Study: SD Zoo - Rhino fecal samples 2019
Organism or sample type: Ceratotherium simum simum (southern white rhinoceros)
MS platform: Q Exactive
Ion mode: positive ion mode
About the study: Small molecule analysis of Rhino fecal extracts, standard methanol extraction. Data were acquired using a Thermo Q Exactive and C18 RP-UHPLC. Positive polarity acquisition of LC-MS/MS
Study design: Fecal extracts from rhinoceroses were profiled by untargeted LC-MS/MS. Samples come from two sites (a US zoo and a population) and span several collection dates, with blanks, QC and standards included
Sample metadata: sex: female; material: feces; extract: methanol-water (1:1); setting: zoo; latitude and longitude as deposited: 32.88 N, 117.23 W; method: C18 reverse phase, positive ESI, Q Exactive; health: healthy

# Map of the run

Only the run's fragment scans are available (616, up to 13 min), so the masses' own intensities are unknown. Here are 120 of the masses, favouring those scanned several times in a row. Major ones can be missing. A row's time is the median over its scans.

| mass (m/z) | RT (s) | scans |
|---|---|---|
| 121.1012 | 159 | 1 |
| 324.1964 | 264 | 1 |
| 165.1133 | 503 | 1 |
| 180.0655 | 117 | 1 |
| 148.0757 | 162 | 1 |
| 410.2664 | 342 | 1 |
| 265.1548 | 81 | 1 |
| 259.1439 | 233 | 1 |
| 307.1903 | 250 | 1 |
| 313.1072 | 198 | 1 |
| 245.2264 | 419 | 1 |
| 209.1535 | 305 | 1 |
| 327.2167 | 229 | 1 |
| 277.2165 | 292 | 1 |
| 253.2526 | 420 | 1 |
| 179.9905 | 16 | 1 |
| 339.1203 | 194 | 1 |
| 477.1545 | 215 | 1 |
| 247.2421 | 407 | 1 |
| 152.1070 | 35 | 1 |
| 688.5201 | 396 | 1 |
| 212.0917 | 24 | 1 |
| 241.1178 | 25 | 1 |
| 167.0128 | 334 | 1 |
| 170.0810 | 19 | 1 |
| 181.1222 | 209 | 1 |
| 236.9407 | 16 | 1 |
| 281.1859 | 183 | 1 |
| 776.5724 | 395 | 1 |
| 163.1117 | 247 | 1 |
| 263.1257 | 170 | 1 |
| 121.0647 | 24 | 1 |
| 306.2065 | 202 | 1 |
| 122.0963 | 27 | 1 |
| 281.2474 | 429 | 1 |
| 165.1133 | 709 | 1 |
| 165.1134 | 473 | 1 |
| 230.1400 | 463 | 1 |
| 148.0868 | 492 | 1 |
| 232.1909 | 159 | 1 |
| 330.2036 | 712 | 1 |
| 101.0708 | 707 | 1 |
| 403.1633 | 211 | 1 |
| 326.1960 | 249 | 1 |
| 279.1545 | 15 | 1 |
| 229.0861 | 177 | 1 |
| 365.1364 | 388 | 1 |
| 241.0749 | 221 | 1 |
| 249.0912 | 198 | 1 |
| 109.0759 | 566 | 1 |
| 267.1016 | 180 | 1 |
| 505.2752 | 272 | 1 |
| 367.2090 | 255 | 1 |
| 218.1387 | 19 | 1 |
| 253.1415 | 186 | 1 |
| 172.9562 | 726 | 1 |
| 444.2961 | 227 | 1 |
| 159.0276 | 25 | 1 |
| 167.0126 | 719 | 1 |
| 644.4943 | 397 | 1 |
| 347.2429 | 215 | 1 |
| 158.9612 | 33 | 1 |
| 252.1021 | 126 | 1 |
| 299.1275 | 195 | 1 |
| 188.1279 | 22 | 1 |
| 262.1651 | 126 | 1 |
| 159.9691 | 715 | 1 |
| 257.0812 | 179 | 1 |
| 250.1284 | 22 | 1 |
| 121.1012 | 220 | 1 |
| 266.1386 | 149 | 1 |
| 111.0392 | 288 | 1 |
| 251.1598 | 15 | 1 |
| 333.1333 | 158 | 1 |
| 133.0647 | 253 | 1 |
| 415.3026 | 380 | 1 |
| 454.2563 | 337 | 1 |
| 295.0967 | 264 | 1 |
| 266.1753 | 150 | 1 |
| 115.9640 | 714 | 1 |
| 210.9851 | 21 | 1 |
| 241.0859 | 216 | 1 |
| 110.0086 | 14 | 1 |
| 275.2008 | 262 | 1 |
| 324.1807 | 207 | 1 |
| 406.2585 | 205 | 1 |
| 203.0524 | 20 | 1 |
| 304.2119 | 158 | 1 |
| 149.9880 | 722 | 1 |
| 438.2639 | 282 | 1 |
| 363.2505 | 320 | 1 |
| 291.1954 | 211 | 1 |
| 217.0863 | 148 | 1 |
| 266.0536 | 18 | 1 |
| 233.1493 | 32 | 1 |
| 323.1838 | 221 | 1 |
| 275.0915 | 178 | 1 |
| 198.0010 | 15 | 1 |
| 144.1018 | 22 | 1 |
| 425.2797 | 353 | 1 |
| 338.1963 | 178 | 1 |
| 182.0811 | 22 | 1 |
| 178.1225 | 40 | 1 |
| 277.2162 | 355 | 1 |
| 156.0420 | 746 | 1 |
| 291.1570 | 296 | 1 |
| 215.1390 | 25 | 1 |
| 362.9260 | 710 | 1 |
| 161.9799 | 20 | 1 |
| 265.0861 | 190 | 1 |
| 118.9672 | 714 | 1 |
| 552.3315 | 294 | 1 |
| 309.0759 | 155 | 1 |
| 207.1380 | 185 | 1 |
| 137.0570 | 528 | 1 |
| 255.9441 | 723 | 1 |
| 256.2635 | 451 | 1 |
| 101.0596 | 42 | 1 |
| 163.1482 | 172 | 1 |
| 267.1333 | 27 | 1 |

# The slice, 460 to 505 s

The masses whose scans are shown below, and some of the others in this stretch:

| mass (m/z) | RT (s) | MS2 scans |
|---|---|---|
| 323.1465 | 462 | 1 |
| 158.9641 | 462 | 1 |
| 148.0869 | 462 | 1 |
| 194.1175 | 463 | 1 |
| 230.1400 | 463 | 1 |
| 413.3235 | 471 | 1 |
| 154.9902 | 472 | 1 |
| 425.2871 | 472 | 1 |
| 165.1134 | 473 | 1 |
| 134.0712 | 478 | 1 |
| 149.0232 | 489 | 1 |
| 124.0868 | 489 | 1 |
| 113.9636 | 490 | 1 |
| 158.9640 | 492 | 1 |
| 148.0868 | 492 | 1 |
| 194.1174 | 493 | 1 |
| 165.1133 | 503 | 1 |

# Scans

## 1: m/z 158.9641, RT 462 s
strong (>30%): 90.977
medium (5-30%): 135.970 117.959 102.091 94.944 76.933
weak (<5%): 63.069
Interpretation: Reads as salt cluster ion. Estimated probability 0.80.

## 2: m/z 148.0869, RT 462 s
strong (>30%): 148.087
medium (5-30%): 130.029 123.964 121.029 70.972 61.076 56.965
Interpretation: Tentative composition C8H10N3+. A better scan would help confirm this.

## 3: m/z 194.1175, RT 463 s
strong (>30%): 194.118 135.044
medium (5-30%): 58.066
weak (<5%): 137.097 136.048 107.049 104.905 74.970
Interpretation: [M]+ of C11H16NO2; best candidate, uncertain: (4-carboxyphenyl)methyl-trimethylazanium, C[N+](C)(C)Cc1ccc(C(=O)O)cc1. Estimated probability 0.58.
Chance of each structure for C11H16NO2 [M]+:
- (4-carboxyphenyl)methyl-trimethylazanium, C[N+](C)(C)Cc1ccc(C(=O)O)cc1 (0.58)
- (3-carboxyphenyl)methyl-trimethylazanium, C[N+](C)(C)Cc1cccc(C(=O)O)c1 (0.06)
- other (0.36)
Peaks:
- 194.118 C11H16NO2+ precursor
- 135.044 C8H7O2+ (loss of C3H9N)
- 107.049 C7H7O+ (loss of C4H9NO)
- 58.066 C3H8N+ (loss of C8H8O2)

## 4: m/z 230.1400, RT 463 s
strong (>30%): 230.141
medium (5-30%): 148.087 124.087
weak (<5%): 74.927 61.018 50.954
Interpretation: Tentative composition C12H16N5+. Estimated probability 0.68.
Peaks:
- 230.141 C12H16N5+ precursor
- 148.087 C8H10N3+ (loss of C4H6N2)
- 124.087 C6H10N3+ (loss of C6H6N2)

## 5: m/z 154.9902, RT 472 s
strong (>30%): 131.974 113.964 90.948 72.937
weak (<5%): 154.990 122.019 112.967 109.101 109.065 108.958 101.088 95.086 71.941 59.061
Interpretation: Reads as inorganic or metal-containing ion. Estimated probability 0.80.

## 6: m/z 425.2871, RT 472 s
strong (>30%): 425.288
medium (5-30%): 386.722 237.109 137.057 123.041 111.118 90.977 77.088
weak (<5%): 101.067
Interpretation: Tentative composition C22H42NaO6+. Estimated probability 0.62.
Peaks:
- 425.288 C22H42NaO6+ precursor
- 237.109 C11H18NaO4+ (loss of C11H24O2)
- 137.057 C6H10NaO2+
- 123.041 C5H8NaO2+
- 111.118 C8H15+

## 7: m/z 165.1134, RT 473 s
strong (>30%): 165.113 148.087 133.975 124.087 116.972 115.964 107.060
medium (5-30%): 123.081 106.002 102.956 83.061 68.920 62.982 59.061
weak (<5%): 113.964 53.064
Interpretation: Tentative composition C8H13N4+.

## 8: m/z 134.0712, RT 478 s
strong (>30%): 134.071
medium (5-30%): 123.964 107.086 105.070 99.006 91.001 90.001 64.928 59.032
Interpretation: Tentative composition C7H8N3+. A better scan would help confirm this.

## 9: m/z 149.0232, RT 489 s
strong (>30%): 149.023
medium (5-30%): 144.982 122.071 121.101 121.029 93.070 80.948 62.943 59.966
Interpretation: Tentative composition C8H5O3+.

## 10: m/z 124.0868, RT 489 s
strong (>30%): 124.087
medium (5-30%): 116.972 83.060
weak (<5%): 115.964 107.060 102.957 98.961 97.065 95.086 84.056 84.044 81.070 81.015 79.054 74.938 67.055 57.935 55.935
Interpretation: Composition C6H10N3+; not identified further.

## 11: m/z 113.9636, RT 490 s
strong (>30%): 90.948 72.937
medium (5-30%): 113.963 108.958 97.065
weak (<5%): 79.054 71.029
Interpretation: Reads as iron adduct ion (FeC2H4NO+). Estimated probability 0.97.

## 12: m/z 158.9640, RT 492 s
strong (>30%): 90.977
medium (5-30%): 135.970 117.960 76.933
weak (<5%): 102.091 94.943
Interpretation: Reads as salt cluster ion. Estimated probability 0.80.

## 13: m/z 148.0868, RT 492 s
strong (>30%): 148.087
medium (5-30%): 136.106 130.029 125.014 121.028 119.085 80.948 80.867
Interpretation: Tentative composition C8H10N3+. A better scan would help confirm this.

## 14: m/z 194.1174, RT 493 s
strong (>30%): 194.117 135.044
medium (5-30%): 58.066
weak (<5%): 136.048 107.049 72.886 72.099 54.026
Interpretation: [M]+ of C11H16NO2; best candidate, uncertain: (4-carboxyphenyl)methyl-trimethylazanium, C[N+](C)(C)Cc1ccc(C(=O)O)cc1. Estimated probability 0.58.
Chance of each structure for C11H16NO2 [M]+:
- (4-carboxyphenyl)methyl-trimethylazanium, C[N+](C)(C)Cc1ccc(C(=O)O)cc1 (0.58)
- (3-carboxyphenyl)methyl-trimethylazanium, C[N+](C)(C)Cc1cccc(C(=O)O)c1 (0.06)
- other (0.36)
Peaks:
- 194.117 C11H16NO2+ precursor
- 135.044 C8H7O2+ (loss of C3H9N)
- 58.066 C3H8N+ (loss of C8H8O2)

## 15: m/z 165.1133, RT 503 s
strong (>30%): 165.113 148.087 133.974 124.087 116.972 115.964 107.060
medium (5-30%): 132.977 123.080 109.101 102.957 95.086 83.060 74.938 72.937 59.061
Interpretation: Tentative composition C8H13N4+.

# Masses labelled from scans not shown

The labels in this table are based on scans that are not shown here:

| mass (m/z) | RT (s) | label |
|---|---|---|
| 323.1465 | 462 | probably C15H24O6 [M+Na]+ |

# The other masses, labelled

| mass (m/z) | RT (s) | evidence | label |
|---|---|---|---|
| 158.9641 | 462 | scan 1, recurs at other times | probably a salt cluster ion (perhaps background, or a peak's tail) |
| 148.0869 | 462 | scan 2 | tentatively C8H10N3+ |
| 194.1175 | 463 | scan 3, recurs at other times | tentatively (4-carboxyphenyl)methyl-trimethylazanium, C11H16NO2 [M]+, usually a lab contaminant (perhaps background, or a peak's tail) |
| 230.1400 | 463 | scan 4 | tentatively C12H16N5+ |
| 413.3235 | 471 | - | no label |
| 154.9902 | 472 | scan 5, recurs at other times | probably an inorganic or metal-containing ion (perhaps background, or a peak's tail) |
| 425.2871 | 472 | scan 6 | tentatively C22H42NaO6+ |
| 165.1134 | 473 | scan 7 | tentatively C8H13N4+ |
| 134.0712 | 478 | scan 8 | tentatively C7H8N3+ |
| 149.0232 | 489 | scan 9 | tentatively C8H5O3+ |
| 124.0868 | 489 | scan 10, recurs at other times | probably C6H10N3+ (perhaps background, or a peak's tail) |
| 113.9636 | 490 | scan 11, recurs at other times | probably an iron adduct ion (perhaps background, or a peak's tail) |
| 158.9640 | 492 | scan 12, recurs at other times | probably a salt cluster ion (perhaps background, or a peak's tail) |
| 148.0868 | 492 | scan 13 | tentatively C8H10N3+ |
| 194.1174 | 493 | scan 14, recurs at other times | tentatively (4-carboxyphenyl)methyl-trimethylazanium, C11H16NO2 [M]+, usually a lab contaminant (perhaps background, or a peak's tail) |
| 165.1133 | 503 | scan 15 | tentatively C8H13N4+ |